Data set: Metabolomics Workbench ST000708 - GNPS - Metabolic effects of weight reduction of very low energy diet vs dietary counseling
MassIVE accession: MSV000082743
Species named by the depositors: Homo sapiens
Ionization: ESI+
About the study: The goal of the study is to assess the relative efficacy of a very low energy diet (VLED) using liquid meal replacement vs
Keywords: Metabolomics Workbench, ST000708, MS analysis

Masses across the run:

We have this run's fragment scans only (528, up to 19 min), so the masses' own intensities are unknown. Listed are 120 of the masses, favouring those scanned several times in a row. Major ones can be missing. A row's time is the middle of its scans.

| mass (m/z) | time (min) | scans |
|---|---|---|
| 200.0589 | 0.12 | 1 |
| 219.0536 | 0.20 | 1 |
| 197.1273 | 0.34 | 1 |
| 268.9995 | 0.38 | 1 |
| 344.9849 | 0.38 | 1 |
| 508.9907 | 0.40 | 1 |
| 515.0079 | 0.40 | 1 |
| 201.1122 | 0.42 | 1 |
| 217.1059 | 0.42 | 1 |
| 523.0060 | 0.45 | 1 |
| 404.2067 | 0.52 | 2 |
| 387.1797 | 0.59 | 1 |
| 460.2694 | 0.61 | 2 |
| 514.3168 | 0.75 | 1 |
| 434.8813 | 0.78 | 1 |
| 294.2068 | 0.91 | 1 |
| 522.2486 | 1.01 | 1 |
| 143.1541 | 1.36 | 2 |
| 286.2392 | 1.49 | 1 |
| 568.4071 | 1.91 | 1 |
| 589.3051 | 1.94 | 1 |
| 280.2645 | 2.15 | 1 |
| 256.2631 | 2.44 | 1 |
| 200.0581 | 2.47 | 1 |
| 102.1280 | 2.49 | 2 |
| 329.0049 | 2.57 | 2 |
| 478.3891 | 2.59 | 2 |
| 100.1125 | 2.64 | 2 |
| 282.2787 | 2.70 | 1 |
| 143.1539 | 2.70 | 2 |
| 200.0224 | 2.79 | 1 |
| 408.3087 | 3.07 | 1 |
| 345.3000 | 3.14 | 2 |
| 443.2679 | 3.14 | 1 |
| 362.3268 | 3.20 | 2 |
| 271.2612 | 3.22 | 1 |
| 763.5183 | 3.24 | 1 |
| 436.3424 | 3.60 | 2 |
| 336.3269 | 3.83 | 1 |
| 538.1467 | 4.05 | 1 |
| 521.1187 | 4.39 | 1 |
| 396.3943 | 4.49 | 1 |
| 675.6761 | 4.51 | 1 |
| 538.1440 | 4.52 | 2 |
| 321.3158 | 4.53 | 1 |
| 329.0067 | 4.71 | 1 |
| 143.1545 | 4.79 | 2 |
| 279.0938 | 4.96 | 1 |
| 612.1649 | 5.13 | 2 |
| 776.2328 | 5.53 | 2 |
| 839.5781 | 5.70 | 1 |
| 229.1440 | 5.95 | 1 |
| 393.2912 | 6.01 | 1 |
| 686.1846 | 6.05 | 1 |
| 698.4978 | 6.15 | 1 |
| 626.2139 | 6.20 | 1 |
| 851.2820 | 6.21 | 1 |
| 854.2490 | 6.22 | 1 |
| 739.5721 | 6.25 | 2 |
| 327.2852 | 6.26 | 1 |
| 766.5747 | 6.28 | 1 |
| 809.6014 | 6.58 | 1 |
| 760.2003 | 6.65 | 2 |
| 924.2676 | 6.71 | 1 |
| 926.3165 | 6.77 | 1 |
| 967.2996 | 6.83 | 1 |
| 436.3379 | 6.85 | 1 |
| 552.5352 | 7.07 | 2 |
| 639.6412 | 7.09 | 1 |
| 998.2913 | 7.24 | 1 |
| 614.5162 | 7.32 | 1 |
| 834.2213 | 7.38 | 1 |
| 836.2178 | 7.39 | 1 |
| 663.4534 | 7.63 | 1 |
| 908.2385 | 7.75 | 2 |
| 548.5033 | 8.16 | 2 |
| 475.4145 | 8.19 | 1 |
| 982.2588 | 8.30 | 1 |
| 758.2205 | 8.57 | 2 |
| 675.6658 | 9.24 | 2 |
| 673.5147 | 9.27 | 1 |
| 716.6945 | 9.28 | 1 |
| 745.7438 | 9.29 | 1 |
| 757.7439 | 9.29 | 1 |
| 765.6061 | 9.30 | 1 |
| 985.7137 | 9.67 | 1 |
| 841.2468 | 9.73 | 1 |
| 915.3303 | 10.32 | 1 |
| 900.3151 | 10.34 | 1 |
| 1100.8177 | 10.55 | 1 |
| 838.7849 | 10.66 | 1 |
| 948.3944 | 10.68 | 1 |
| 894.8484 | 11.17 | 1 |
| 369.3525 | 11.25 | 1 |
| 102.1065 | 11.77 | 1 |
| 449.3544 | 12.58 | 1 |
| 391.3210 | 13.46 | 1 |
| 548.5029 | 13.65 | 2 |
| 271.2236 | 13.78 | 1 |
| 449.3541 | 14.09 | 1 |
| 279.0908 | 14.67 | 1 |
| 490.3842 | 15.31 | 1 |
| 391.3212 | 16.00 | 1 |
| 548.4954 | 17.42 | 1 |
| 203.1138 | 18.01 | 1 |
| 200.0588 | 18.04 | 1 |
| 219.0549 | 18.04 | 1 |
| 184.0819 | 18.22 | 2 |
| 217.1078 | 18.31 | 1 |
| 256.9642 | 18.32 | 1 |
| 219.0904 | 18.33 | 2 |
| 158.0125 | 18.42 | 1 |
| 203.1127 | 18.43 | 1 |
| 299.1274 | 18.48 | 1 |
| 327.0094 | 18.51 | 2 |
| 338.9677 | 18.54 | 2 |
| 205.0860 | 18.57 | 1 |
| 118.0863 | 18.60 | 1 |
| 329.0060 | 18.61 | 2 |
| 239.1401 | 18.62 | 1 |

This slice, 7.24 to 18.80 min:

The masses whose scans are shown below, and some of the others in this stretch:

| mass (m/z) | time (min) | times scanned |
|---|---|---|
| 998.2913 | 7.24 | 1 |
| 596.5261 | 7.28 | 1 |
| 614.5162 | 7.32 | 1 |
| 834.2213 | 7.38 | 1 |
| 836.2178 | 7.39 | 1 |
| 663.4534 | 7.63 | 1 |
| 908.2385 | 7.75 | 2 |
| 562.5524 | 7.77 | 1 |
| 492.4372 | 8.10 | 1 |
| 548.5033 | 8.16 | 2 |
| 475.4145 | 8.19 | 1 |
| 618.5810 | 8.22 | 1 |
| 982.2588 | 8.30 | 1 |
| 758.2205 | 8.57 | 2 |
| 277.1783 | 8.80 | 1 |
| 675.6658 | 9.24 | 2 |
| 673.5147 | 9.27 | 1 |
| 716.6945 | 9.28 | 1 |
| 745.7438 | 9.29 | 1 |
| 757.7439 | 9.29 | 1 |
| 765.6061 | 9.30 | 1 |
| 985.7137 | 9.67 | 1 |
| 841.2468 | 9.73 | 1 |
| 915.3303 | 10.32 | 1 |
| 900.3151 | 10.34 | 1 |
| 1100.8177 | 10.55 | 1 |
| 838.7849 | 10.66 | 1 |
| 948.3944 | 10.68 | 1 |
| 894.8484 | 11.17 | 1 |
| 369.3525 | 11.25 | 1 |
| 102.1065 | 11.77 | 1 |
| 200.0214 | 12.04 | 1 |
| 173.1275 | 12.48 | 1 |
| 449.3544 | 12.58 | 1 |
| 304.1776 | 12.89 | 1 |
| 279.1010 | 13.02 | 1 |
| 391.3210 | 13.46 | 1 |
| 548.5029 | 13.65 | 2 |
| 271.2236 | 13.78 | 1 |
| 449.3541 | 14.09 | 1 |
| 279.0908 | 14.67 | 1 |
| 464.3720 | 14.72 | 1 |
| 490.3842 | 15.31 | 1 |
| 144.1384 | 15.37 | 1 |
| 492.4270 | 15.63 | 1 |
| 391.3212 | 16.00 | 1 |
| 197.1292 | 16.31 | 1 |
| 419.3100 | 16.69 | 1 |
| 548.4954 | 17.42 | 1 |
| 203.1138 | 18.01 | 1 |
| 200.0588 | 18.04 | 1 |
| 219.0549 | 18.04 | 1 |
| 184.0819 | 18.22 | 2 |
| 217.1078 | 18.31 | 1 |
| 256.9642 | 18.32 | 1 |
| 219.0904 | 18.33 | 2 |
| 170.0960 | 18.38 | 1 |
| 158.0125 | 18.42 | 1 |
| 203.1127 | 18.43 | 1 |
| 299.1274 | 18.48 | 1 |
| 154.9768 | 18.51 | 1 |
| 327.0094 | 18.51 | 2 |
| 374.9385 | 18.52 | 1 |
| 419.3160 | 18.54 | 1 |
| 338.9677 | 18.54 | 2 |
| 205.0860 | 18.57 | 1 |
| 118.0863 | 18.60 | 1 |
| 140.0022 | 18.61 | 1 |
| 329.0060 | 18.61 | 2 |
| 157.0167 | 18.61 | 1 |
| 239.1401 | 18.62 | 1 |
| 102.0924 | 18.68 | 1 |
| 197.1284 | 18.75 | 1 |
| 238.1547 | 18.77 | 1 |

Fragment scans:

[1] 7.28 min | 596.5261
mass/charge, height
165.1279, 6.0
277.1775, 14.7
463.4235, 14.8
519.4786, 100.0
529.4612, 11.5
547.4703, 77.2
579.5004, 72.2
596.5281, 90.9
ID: Best ion formula, uncertain: C36H70NO5+.
Peak assignments:
165.1279: C11H17O+
277.1775: C17H25O3+
519.4786: C34H63O3+ (C2H7NO2 lost)
529.4612: C35H61O3+
547.4703: C35H63O4+
579.5004: C36H67O5+ (NH3 lost)
596.5281: C36H70NO5+ precursor

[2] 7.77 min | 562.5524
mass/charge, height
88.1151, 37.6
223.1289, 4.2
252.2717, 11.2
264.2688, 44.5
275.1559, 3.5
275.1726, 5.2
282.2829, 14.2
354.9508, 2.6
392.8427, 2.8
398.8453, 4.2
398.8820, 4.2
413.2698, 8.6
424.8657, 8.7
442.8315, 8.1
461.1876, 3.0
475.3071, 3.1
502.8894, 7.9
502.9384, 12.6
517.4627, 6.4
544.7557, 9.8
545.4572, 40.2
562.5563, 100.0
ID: Best ion formula, uncertain: C37H72NO2+. This scan alone may not settle the call.

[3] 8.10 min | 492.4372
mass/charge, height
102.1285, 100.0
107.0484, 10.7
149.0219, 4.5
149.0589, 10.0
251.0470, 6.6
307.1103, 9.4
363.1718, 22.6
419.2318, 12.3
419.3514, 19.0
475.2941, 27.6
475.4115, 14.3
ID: Best ion formula, uncertain: C31H58NO3+.
Peak assignments:
107.0484: C7H7O+
149.0589: C9H9O2+
419.3514: C27H47O3+ (C4H11N lost)
475.4115: C31H55O3+ (NH3 lost)

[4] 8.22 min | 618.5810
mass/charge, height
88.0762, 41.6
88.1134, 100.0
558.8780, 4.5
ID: The ion is C38H77NNaO3+. This ion alone may not settle the call.

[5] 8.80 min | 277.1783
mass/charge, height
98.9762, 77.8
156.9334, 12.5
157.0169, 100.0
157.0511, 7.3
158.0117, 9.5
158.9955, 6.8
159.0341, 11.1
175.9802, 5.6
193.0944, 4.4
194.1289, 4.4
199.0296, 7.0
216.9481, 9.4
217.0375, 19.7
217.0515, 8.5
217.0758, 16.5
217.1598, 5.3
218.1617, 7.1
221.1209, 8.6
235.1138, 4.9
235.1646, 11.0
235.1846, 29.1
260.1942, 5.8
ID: Probably not a sample metabolite as such: calcium adduct ion, CaC11H29N2O3+.

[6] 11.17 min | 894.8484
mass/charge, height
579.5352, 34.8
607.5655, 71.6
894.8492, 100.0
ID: Ion C56H112NO6+, likely [M+NH4]+ of C56H108O6; structure open.
Peak assignments:
579.5352: C37H71O4+
607.5655: C39H75O4+
894.8492: C56H112NO6+ precursor

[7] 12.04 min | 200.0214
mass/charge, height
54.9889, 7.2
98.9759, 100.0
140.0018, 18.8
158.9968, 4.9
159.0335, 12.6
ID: Probably not a sample metabolite as such: calcium adduct ion, CaC6H10NO4+.

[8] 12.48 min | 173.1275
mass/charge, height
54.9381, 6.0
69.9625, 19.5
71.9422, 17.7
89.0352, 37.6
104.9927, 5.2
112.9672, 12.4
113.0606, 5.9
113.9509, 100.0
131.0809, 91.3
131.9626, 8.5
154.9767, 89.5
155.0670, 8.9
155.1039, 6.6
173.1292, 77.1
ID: Best ion formula, uncertain: C8H17N2O2+.

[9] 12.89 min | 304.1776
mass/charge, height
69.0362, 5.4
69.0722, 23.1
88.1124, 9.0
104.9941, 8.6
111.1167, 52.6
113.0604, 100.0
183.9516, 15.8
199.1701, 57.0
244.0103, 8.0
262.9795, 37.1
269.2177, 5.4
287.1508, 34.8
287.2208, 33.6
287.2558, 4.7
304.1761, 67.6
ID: Tentatively C=C(C)C(=O)OCCOCCOCCOC(=O)C(=C)C or a related isomer (C14H22O6, [M+NH4]+).
Peak assignments:
111.1167: C8H15+
113.0604: C6H9O2+
199.1701: C12H23O2+
304.1761: C14H26NO6+ precursor
Possible structures for C14H22O6 [M+NH4]+ (probability):
C=C(C)C(=O)OCCOCCOCCOC(=O)C(=C)C, p=0.38
none of these, p=0.62

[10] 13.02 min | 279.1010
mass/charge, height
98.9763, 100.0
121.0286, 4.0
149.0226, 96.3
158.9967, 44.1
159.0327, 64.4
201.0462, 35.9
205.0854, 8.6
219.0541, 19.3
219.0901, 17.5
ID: Probably not a sample metabolite as such: calcium adduct ion, CaC10H20N2O3Na+.

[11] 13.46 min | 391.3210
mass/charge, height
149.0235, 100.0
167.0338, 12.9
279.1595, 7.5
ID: Ion C25H43O3+, likely [M+H]+ of C25H42O3; structure open.

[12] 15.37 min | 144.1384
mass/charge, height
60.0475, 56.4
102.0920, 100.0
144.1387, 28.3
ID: Ion C8H18NO+, likely [M+H]+ of C8H17NO; structure open.
Peak assignments:
102.0920: C5H12NO+ (C3H6 lost)
144.1387: C8H18NO+ precursor
Possible structures for C8H17NO [M+H]+ (probability):
N,N-di(propan-2-yl)acetamide, CC(=O)N(C(C)C)C(C)C, p=0.22
none of these, p=0.78

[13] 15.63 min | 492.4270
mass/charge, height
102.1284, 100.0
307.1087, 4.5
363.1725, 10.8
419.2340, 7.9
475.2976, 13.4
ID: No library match. Ranked ion formulas (unconfirmed): C27H58NO6+ 0.38. By mass alone: 102.1284 C6H16N+.

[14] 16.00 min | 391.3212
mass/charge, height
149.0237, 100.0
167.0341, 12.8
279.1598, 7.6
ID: Ion C25H43O3+, likely [M+H]+ of C25H42O3; structure open.

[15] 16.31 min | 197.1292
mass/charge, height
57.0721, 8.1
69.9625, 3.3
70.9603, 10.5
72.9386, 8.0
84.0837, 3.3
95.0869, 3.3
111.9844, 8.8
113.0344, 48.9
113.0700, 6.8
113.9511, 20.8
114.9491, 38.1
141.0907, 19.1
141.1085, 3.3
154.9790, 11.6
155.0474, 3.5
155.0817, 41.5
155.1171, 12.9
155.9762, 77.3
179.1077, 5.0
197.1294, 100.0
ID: Best ion formula, uncertain: C10H17N2O2+. This spectrum alone may not be enough to confirm it.

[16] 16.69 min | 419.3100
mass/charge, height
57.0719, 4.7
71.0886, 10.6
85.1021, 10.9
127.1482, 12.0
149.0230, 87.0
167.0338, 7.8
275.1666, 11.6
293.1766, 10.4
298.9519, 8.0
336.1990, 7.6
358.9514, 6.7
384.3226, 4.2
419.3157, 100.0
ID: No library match. No confident formula. By mass alone: 127.1482 C9H19+, 85.1021 C6H13+.

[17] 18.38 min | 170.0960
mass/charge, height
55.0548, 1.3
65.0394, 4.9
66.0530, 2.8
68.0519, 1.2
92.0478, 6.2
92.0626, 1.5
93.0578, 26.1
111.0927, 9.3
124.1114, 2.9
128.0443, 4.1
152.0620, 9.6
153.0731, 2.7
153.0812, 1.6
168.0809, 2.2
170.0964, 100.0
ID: The ion is C12H12N+.
Peak assignments:
55.0548: C4H7+
65.0394: C5H5+
93.0578: C6H7N+•
152.0620: C12H8+•
170.0964: C12H12N+ precursor

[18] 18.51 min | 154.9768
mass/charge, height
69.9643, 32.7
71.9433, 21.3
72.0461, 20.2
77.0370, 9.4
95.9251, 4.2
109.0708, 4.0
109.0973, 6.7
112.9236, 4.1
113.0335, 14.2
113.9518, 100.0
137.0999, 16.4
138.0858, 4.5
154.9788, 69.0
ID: Reads as inorganic or metal-containing ion.

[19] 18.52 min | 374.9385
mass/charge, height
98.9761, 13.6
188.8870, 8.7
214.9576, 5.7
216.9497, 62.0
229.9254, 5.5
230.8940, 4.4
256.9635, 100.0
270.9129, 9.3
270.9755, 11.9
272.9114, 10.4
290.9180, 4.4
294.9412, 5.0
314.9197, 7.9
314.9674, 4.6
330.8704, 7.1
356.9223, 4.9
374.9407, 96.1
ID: Reads as inorganic or metal-containing ion.

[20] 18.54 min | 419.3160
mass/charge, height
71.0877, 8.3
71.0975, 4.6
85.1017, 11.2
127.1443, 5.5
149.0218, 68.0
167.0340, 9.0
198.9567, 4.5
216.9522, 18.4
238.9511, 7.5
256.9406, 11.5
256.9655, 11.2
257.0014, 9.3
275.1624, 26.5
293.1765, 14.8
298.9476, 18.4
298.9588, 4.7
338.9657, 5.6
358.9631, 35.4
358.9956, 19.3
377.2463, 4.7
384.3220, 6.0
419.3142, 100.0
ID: The ion is C26H43O4+. Much of the strong signal is not assigned to this ion.

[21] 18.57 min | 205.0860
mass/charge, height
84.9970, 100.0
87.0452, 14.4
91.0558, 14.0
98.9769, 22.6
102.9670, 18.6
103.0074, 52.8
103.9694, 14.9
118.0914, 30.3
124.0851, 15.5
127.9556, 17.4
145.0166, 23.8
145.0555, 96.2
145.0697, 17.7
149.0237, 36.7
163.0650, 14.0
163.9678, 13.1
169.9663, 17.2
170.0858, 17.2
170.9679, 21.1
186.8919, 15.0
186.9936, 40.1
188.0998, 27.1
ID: Probably not a sample metabolite as such: calcium adduct ion, CaC6H17N2O3+. This scan alone may not settle the call.

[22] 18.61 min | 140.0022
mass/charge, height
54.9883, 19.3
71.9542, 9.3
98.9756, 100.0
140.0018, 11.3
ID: Reads as inorganic or metal-containing ion.

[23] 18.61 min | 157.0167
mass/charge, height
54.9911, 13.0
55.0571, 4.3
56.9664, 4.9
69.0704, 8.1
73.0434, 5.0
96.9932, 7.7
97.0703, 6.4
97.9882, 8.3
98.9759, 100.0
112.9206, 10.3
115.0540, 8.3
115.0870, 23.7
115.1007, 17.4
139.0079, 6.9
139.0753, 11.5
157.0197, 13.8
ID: Reads as inorganic or metal-containing ion. This scan alone may not settle the call.

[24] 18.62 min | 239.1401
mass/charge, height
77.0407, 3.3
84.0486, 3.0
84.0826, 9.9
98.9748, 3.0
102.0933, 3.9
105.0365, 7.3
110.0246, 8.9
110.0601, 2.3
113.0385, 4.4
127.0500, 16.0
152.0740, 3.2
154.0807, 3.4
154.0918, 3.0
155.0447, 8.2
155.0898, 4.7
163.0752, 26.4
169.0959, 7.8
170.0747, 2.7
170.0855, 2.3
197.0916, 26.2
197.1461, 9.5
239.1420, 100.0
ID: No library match. Ranked ion formulas (unconfirmed): C12H19N2O3+ 0.10. Mass differences fit C3H6 to 197.0916. By mass alone: 110.0246 C5H4NO2+.

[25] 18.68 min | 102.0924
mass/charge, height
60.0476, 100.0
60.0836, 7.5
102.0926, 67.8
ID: Best ion formula, uncertain: C5H12NO+. Much of the strong signal is not assigned to this ion.

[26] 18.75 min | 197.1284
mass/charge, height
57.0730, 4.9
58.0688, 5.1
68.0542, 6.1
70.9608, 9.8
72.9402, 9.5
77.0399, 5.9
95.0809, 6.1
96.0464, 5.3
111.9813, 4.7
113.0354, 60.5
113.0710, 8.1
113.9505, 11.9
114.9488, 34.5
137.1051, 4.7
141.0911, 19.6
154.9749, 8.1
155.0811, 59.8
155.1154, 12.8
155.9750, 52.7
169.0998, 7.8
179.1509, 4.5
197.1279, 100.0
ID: Best ion formula, uncertain: C10H17N2O2+. This scan alone may not settle the call.

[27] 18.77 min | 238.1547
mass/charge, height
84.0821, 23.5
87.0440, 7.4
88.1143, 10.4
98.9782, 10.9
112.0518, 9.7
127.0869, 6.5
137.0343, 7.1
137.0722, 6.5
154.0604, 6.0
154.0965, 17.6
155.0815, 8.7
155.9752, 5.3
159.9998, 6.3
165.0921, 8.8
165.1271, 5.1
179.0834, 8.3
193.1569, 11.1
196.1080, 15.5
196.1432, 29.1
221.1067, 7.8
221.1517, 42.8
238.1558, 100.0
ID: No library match. No confident formula. Mass differences fit C2H2O to 196.1432, C3H6 to 196.1080. By mass alone: 87.0440 C4H7O2+.

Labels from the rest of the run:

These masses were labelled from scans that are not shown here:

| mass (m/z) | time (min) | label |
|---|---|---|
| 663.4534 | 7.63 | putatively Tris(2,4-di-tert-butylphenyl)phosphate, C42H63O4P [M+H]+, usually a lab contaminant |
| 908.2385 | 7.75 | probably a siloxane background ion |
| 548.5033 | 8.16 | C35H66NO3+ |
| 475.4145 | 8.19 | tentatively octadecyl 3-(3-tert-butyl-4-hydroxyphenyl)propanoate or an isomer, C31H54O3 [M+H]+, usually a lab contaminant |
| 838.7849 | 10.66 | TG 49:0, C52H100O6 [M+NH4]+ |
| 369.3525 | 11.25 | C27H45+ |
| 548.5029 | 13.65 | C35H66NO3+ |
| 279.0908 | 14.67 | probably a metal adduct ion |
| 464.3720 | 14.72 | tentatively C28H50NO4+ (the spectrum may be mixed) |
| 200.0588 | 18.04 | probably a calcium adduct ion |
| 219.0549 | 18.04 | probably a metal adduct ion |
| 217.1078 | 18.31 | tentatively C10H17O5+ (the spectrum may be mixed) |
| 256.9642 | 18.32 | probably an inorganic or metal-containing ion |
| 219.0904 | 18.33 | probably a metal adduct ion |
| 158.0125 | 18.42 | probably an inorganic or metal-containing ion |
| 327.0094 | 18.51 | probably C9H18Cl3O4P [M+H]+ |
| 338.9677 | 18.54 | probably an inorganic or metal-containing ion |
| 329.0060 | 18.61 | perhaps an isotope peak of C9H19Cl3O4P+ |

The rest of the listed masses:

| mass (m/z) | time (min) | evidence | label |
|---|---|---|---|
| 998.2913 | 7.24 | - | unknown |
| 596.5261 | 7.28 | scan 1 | tentatively C36H70NO5+ |
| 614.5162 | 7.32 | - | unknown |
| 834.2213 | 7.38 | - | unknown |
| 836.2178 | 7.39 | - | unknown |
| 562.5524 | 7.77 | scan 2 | tentatively C37H72NO2+ |
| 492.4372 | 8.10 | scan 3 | tentatively C31H58NO3+ |
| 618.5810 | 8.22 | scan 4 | probably C38H77NNaO3+ |
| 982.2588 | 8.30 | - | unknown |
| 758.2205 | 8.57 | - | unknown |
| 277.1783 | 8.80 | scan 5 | probably a calcium adduct ion |
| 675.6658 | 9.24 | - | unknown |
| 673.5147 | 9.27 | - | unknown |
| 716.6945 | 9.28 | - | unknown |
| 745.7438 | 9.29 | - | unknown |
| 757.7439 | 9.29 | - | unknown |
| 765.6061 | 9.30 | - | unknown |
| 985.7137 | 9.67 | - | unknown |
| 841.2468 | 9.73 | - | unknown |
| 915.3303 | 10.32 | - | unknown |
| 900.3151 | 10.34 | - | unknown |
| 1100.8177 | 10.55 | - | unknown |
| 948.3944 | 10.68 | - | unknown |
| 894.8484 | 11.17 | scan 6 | probably C56H108O6 [M+NH4]+ |
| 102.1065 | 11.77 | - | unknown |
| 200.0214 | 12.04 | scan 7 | probably a calcium adduct ion |
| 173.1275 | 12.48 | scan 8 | tentatively C8H17N2O2+ |
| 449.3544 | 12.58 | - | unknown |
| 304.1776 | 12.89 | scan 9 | tentatively C=C(C)C(=O)OCCOCCOCCOC(=O)C(=C)C or an isomer, C14H22O6 [M+NH4]+, usually a lab contaminant |
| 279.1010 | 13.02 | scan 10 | probably a calcium adduct ion |
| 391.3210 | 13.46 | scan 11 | probably C25H42O3 [M+H]+ |
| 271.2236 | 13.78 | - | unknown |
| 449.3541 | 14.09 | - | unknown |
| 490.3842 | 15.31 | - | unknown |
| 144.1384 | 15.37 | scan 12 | probably C8H17NO [M+H]+ |
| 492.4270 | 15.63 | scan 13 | unknown |
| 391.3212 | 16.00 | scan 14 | probably C25H42O3 [M+H]+ |
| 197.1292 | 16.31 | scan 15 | tentatively C10H17N2O2+ |
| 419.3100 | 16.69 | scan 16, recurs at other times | unknown (perhaps background, or a peak's tail) |
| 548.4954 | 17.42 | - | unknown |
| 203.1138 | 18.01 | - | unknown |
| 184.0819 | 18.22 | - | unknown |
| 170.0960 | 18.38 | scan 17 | C12H12N+ |
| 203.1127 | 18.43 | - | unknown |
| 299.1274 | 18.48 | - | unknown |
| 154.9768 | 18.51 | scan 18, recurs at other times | probably an inorganic or metal-containing ion (perhaps background, or a peak's tail) |
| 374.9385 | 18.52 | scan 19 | probably an inorganic or metal-containing ion |
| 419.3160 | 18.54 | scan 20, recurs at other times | probably C26H43O4+ (the spectrum may be mixed) (perhaps background, or a peak's tail) |
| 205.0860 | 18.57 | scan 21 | probably a calcium adduct ion |
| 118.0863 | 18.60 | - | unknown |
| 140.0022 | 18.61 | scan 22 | probably an inorganic or metal-containing ion |
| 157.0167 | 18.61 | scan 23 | probably an inorganic or metal-containing ion |
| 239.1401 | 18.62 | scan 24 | unknown |
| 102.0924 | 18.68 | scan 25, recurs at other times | tentatively C5H12NO+ (the spectrum may be mixed) (perhaps background, or a peak's tail) |
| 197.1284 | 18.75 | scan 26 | tentatively C10H17N2O2+ |
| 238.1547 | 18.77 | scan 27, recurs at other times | unknown (perhaps background, or a peak's tail) |